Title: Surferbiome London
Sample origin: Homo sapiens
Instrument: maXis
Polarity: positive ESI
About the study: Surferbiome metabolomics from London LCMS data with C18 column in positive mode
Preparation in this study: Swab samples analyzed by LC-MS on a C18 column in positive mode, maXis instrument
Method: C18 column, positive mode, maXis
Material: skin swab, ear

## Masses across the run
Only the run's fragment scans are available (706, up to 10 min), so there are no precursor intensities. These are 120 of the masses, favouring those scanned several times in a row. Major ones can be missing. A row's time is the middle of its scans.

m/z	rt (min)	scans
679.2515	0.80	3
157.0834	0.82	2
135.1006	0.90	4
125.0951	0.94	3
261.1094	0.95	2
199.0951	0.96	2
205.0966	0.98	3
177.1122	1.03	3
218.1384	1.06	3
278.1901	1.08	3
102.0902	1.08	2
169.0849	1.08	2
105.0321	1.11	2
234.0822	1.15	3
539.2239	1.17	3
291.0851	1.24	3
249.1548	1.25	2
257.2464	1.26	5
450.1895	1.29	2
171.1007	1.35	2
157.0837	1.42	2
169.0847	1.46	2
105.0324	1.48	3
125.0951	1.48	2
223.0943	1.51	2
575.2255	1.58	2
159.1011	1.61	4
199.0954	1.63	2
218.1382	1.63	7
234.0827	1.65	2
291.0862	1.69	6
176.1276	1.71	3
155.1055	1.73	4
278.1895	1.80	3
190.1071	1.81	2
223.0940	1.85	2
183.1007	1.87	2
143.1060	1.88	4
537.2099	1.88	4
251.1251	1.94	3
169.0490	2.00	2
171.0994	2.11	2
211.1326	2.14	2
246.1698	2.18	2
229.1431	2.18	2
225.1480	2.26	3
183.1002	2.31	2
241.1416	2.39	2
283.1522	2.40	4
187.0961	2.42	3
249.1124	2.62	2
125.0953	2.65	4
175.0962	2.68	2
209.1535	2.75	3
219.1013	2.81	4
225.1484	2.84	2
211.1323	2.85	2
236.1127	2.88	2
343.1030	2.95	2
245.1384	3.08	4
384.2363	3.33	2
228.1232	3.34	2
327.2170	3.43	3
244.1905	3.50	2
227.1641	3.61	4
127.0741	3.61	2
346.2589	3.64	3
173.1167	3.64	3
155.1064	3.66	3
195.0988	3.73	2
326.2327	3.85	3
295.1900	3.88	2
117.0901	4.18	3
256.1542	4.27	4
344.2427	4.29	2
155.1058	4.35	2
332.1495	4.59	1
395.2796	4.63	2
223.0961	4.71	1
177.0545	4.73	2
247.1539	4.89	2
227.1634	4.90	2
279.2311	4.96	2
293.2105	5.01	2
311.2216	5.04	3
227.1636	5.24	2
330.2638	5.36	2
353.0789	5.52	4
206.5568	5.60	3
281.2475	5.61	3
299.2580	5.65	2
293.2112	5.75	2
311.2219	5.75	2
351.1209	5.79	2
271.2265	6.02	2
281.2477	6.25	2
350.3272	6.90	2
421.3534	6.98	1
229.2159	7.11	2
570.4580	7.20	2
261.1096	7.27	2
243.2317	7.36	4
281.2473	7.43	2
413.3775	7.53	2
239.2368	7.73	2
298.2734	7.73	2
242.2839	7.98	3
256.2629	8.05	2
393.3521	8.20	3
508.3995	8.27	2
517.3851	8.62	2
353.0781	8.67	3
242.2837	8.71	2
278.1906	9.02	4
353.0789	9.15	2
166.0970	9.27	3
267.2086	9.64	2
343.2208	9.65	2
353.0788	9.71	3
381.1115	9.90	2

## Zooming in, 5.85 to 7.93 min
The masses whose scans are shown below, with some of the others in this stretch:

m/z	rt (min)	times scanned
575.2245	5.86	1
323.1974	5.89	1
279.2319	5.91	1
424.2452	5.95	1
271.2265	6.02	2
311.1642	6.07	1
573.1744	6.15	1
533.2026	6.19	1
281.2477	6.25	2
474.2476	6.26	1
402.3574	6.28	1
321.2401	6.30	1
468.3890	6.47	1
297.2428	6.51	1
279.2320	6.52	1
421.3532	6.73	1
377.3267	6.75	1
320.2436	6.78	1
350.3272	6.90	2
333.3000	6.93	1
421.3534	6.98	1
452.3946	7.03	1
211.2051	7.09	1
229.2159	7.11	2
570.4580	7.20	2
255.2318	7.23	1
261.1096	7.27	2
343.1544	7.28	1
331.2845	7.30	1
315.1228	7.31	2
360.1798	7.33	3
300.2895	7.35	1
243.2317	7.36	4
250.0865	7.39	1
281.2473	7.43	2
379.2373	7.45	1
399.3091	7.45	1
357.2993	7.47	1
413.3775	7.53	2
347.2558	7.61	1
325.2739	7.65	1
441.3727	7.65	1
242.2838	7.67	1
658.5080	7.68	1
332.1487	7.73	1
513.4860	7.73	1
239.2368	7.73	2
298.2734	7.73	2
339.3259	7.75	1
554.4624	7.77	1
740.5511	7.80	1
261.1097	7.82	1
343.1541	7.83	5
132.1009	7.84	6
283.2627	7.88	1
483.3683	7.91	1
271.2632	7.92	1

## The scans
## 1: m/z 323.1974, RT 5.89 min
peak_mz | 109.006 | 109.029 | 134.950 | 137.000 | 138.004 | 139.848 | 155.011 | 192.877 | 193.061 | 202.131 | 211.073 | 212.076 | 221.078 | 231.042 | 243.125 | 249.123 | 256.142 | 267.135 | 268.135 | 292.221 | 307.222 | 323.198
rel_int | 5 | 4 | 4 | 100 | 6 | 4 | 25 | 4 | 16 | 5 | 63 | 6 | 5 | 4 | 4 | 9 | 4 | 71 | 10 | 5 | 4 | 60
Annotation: Best ion formula, uncertain: C15H32O5P+. (p = 0.66).
Candidates for C15H31O5P [M+H]+, with the chance of each: butyl 3-dibutoxyphosphorylpropanoate, CCCCOC(=O)CCP(=O)(OCCCC)OCCCC, p=42%; butyl 2-dibutoxyphosphorylpropanoate, CCCCOC(=O)C(C)P(=O)(OCCCC)OCCCC, p=7%; none of these, p=51%
Peaks: m/z 109.029 C6H5O2+; m/z 137.000 C3H6O4P+; m/z 193.061 C7H14O4P+; m/z 211.073 C7H16O5P+; m/z 249.123 C11H22O4P+ (C4H10O lost); m/z 267.135 C11H24O5P+ (C4H8 lost); m/z 323.198 C15H32O5P+ precursor

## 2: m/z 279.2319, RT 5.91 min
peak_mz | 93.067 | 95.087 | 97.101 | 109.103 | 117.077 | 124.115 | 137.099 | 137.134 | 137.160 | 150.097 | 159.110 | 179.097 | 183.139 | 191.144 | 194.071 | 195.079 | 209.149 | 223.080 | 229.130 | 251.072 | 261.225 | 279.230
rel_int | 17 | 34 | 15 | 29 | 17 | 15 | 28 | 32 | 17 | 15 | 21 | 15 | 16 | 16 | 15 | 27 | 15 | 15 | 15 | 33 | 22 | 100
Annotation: Best ion formula, uncertain: C18H31O2+. Some main peaks are unassigned, so the spectrum may be mixed.

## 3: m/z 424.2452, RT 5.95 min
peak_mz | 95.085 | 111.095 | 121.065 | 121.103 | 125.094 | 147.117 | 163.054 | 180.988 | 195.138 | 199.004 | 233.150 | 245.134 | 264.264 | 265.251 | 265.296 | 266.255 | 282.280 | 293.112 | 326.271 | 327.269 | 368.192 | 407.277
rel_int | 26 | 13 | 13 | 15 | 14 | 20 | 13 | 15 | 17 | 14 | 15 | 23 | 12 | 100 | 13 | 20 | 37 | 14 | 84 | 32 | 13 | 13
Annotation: [M+H]+ of C19H38NO7P; a weak lead is 2-(hexadecanoylamino)-3-phosphonooxypropanoic acid, CCCCCCCCCCCCCCCC(=O)NC(COP(=O)(O)O)C(=O)O or something close to it.

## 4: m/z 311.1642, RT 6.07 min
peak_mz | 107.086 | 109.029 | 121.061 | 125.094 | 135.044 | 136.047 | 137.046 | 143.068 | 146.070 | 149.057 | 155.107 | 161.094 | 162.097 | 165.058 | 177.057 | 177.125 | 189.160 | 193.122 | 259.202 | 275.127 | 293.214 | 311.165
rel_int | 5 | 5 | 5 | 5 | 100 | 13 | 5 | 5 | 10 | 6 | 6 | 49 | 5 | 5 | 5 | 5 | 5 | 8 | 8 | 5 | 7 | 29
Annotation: [M+H]+ of C20H22O3; a weak lead is Avobenzone, COc1ccc(C(=O)CC(=O)c2ccc(C(C)(C)C)cc2)cc1 or something close to it. (p = 0.65). Class: Linear 1,3-diarylpropanoids.
Candidates for C20H22O3 [M+H]+, with the chance of each: Avobenzone, COc1ccc(C(=O)CC(=O)c2ccc(C(C)(C)C)cc2)cc1, p=48%; none of these, p=52%
Peaks: m/z 135.044 C8H7O2+; m/z 155.107 C9H15O2+; m/z 161.094 C11H13O+; m/z 193.122 C12H17O2+; m/z 311.165 C20H23O3+ precursor

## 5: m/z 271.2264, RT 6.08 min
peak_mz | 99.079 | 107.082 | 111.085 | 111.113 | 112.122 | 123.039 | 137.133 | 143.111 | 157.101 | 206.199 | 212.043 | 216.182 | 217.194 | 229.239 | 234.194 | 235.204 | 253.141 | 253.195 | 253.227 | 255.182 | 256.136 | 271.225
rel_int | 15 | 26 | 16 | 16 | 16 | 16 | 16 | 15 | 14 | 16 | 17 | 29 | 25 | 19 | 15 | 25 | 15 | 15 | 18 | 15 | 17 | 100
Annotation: Best ion formula, uncertain: C16H31O3+. A better scan would help confirm this. Some main peaks are unassigned, so the spectrum may be mixed.

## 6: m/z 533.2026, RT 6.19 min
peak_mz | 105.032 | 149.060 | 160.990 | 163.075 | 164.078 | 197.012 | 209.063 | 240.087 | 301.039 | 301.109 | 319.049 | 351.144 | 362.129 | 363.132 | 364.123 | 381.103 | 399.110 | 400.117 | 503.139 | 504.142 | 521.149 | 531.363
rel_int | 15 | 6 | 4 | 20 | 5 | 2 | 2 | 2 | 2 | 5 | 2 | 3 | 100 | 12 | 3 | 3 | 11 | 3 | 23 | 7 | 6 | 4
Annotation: Best ion formula, uncertain: C26H26FN8O4+. The call may need more than this one scan. (p = 0.63).
Candidates for C26H25FN8O4 [M+H]+, with the chance of each: C#CCN(Cc1cc2c(=O)[nH]c(C)nc2cc1C)c1ccc(C(=O)NC(CCc2nn[nH]n2)C(=O)O)c(F)c1, p=43%; none of these, p=57%
Peaks: m/z 105.032 C7H5O+; m/z 163.075 C10H11O2+

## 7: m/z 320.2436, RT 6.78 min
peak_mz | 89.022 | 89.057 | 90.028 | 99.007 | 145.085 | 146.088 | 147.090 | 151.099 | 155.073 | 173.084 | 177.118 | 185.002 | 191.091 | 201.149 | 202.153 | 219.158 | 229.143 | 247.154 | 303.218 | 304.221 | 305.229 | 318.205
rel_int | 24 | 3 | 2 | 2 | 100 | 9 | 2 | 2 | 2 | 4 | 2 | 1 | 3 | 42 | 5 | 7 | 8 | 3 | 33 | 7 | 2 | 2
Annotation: Ion C16H34NO5+, likely [M+NH4]+ of C16H30O5; structure open. (p = 0.97).
Peaks: m/z 89.022 C3H5O3+; m/z 145.085 C7H13O3+; m/z 201.149 C11H21O3+; m/z 219.158 C11H23O4+

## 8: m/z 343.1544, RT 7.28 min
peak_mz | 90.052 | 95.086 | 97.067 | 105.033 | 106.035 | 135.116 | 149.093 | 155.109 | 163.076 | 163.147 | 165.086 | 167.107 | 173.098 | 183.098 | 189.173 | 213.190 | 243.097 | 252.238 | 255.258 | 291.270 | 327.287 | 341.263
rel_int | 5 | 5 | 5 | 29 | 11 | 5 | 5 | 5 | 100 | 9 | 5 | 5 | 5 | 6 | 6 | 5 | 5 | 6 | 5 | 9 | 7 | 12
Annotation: Composition C20H23O5+; not identified further.

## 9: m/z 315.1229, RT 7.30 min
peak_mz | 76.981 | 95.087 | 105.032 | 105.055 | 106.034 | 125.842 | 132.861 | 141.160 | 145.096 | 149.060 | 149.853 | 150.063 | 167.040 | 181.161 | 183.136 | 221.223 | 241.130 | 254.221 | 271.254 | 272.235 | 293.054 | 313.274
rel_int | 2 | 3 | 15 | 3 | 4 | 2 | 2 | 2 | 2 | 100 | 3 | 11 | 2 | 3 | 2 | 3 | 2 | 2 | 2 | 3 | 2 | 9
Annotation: [M+H]+ of C18H18O5; a weak lead is Diethylene glycol dibenzoate, O=C(OCCOCCOC(=O)c1ccccc1)c1ccccc1 or something close to it. A better scan would help confirm this. (p = 0.69).
Candidates for C18H18O5 [M+H]+, with the chance of each: Diethylene glycol dibenzoate, O=C(OCCOCCOC(=O)c1ccccc1)c1ccccc1, p=35%; none of these, p=65%
Peaks: m/z 105.032 C7H5O+; m/z 149.060 C9H9O2+

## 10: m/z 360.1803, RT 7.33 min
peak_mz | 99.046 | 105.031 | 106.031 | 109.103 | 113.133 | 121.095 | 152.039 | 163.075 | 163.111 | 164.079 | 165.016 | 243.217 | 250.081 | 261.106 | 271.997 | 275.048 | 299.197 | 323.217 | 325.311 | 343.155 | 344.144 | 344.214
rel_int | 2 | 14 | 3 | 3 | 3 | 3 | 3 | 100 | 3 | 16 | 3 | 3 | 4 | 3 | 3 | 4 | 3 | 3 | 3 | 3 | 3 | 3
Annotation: Composition C20H26NO5+; not identified further. A better scan would help confirm this. (p = 0.95).
Peaks: m/z 163.075 C10H11O2+

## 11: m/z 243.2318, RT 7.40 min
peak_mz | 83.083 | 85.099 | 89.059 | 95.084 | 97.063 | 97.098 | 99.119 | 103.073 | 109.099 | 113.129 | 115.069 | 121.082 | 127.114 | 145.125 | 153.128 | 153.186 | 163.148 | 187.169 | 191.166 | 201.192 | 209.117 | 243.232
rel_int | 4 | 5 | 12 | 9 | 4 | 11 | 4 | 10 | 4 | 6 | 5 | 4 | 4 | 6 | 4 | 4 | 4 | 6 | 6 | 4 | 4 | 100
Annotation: Composition C15H31O2+; not identified further.

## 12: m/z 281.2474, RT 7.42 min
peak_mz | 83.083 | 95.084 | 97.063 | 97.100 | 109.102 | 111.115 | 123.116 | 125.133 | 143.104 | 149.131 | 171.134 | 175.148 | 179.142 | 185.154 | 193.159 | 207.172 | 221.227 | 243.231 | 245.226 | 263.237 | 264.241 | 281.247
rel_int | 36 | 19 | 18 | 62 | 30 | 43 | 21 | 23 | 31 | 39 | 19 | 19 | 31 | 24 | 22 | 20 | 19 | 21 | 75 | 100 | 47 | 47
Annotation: Composition C18H33O2+; not identified further. A better scan would help confirm this.

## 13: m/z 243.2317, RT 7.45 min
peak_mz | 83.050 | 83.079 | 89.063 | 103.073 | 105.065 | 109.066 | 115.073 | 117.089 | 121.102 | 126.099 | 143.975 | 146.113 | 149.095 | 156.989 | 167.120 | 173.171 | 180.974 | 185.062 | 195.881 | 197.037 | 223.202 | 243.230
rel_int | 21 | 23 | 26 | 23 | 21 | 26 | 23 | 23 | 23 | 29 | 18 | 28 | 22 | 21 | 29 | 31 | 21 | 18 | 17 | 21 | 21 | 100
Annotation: Best ion formula, uncertain: C15H31O2+. Some main peaks are unassigned, so the spectrum may be mixed.

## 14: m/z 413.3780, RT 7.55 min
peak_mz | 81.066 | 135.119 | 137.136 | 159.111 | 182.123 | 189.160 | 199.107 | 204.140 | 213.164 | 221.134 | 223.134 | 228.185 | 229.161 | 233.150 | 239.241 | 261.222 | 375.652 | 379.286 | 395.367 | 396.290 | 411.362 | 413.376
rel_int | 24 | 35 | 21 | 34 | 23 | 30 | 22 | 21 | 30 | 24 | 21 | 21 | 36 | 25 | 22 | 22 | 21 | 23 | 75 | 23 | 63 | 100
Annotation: Composition C29H49O+; not identified further. Some main peaks are unassigned, so the spectrum may be mixed.

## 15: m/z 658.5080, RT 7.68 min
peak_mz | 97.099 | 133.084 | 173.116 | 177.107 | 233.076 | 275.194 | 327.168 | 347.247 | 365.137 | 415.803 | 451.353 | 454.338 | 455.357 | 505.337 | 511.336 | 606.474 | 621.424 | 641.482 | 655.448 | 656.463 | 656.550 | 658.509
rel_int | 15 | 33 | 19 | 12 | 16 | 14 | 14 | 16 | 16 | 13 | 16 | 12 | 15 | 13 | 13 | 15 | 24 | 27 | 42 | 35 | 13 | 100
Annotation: Best ion formula, uncertain: C33H72NO11+. The call may need more than this one scan.

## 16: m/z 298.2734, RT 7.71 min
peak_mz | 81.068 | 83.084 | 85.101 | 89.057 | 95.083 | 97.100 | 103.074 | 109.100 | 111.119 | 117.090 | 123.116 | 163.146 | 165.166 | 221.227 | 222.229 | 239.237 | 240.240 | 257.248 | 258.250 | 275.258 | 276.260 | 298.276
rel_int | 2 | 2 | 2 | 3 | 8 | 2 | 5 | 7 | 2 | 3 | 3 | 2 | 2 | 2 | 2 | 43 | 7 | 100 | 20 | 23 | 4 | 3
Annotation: Composition C18H36NO2+; not identified further. (p = 0.95).
Peaks: m/z 103.074 C5H11O2+; m/z 109.100 C8H13+; m/z 239.237 C16H31O+ (C2H5NO lost); m/z 257.248 C16H33O2+ (C2H3N lost); m/z 298.276 C18H36NO2+ precursor

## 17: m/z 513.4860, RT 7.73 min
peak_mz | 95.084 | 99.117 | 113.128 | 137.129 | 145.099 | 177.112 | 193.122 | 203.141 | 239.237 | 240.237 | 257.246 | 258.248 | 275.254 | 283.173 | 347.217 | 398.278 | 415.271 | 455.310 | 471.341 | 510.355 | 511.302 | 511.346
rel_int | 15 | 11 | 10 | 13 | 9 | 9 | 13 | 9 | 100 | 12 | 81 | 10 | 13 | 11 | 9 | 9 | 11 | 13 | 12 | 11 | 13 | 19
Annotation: Best ion formula, uncertain: C32H65O4+. A better scan would help confirm this. (p = 0.88).
Peaks: m/z 95.084 C7H11+; m/z 99.117 C7H15+; m/z 239.237 C16H31O+; m/z 257.246 C16H33O2+

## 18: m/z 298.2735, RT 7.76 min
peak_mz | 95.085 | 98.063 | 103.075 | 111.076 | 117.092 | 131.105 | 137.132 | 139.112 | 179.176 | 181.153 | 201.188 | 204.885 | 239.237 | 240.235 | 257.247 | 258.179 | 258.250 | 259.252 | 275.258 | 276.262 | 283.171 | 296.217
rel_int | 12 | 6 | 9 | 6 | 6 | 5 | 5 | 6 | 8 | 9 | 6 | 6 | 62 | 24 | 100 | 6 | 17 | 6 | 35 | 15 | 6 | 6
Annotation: By mass alone: 137.132 C10H17+, 95.085 C7H11+.

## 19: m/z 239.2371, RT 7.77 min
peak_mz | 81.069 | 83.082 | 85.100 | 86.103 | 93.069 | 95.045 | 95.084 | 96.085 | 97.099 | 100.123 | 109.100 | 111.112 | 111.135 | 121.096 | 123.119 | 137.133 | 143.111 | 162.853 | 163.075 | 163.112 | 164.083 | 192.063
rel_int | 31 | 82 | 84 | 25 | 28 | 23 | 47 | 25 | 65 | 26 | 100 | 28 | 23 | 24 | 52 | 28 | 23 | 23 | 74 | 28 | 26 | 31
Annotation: Composition C16H31O+; not identified further. Some main peaks are unassigned, so the spectrum may be mixed.

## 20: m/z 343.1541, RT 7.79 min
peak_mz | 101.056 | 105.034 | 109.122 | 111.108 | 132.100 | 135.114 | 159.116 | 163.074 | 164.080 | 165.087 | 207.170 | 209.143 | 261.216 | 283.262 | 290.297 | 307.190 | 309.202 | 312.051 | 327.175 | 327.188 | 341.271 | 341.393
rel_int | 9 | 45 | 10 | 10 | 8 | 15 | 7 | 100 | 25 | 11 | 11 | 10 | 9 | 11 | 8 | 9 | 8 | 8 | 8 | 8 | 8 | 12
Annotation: Composition C20H23O5+; not identified further. Some main peaks are unassigned, so the spectrum may be mixed.

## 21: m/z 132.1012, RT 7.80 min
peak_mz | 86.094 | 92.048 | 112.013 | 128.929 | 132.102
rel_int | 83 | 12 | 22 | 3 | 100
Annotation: Best ion formula, uncertain: C6H14NO2+. A better scan would help confirm this.

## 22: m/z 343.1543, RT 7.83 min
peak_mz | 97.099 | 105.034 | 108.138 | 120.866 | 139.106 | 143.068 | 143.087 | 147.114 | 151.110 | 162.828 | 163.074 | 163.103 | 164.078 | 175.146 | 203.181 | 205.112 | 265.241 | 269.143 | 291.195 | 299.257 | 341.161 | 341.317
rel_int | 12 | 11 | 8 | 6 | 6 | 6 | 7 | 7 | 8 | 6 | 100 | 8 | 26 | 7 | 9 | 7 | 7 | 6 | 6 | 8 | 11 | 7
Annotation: Composition C20H23O5+; not identified further. Some main peaks are unassigned, so the spectrum may be mixed.

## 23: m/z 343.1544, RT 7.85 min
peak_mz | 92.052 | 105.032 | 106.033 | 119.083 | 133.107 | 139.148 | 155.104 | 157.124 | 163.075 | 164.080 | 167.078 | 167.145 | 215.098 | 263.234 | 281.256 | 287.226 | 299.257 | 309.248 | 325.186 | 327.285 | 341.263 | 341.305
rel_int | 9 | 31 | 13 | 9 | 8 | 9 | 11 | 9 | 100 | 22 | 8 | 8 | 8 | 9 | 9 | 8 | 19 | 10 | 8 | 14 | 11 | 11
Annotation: [M+H]+ of C20H22O5; probably Di(propylene glycol) dibenzoate, CC(COCC(C)OC(=O)c1ccccc1)OC(=O)c1ccccc1 or a near isomer. (p = 0.74).
Candidates for C20H22O5 [M+H]+, with the chance of each: Di(propylene glycol) dibenzoate, CC(COCC(C)OC(=O)c1ccccc1)OC(=O)c1ccccc1, p=43%; 2-(2-benzoyloxypropoxy)propyl benzoate, CC(COC(=O)c1ccccc1)OCC(C)OC(=O)c1ccccc1, p=7%; 3-(3-benzoyloxypropoxy)propyl benzoate, O=C(OCCCOCCCOC(=O)c1ccccc1)c1ccccc1, p=7%; none of these, p=43%
Peaks: m/z 105.032 C7H5O+; m/z 163.075 C10H11O2+

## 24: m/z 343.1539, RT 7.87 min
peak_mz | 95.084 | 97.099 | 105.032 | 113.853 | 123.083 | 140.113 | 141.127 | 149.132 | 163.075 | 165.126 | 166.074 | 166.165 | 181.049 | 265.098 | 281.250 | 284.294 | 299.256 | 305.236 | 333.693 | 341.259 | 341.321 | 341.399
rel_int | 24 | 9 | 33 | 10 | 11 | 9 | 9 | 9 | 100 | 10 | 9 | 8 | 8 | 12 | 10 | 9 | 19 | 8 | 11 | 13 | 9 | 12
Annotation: Ion C20H23O5+, likely [M+H]+ of C20H22O5; structure open. (p = 0.81).
Candidates for C20H22O5 [M+H]+, with the chance of each: Di(propylene glycol) dibenzoate, CC(COCC(C)OC(=O)c1ccccc1)OC(=O)c1ccccc1, p=43%; 3-(3-benzoyloxypropoxy)propyl benzoate, O=C(OCCCOCCCOC(=O)c1ccccc1)c1ccccc1, p=11%; 2-(2-benzoyloxypropoxy)propyl benzoate, CC(COC(=O)c1ccccc1)OCC(C)OC(=O)c1ccccc1, p=8%; none of these, p=38%
Peaks: m/z 105.032 C7H5O+; m/z 141.127 C9H17O+; m/z 149.132 C11H17+; m/z 163.075 C10H11O2+; m/z 165.126 C11H17O+; m/z 181.049 C9H9O4+

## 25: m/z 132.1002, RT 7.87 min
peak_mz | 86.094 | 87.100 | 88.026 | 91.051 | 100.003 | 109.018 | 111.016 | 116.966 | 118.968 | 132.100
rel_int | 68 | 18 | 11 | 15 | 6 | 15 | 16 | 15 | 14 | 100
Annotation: Mass differences fit CH2O2 to 86.094.

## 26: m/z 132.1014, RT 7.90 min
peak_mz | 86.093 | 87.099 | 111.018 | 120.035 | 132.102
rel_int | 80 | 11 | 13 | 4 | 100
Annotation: Best ion formula, uncertain: C6H14NO2+. A better scan would help confirm this.

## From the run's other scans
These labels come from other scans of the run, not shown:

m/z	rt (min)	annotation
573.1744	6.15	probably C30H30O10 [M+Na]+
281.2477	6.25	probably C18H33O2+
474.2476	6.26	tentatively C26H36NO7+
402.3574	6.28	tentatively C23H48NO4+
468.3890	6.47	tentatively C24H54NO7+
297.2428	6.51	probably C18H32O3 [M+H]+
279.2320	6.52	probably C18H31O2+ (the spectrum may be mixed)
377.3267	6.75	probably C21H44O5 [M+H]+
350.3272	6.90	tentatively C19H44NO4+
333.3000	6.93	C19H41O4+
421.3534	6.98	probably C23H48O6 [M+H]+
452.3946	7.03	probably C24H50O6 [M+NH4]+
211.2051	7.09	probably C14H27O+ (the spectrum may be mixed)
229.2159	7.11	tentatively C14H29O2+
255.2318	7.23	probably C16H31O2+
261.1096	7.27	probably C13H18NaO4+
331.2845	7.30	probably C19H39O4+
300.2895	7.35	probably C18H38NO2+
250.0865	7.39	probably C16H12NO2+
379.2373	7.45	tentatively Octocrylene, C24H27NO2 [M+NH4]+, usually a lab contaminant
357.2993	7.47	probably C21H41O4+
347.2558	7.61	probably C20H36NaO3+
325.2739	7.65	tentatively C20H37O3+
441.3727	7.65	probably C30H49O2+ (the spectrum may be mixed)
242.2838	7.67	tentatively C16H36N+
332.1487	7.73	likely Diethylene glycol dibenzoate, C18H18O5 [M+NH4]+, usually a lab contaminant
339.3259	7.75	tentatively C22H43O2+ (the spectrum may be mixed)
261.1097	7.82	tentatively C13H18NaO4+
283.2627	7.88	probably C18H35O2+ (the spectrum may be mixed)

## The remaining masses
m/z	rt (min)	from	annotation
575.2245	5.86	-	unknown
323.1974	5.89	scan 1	tentatively C15H32O5P+
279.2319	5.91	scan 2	tentatively C18H31O2+ (the spectrum may be mixed)
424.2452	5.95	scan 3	tentatively 2-(hexadecanoylamino)-3-phosphonooxypropanoic acid or an isomer, C19H38NO7P [M+H]+
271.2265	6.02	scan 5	tentatively C16H31O3+ (the spectrum may be mixed)
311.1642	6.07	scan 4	tentatively Avobenzone or an isomer, C20H22O3 [M+H]+
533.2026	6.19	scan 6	tentatively C26H26FN8O4+
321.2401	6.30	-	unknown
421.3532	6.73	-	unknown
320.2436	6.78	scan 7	probably C16H30O5 [M+NH4]+
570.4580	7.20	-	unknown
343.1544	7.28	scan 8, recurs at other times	probably C20H23O5+ (perhaps background, or a peak's tail)
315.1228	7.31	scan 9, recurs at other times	tentatively Diethylene glycol dibenzoate or an isomer, C18H18O5 [M+H]+, usually a lab contaminant (perhaps background, or a peak's tail)
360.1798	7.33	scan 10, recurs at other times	probably C20H26NO5+ (perhaps background, or a peak's tail)
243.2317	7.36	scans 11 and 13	probably C15H31O2+
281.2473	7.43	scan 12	probably C18H33O2+
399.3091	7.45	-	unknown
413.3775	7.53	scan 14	probably C29H49O+ (the spectrum may be mixed)
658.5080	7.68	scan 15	tentatively C33H72NO11+
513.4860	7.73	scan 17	tentatively C32H65O4+
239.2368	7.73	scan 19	probably C16H31O+ (the spectrum may be mixed)
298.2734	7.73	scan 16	C18H36NO2+
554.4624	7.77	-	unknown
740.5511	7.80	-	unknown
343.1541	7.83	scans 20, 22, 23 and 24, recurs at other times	likely Di(propylene glycol) dibenzoate or an isomer, C20H22O5 [M+H]+, usually a lab contaminant (perhaps background, or a peak's tail)
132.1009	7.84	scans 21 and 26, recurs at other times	tentatively C6H14NO2+ (perhaps background, or a peak's tail)
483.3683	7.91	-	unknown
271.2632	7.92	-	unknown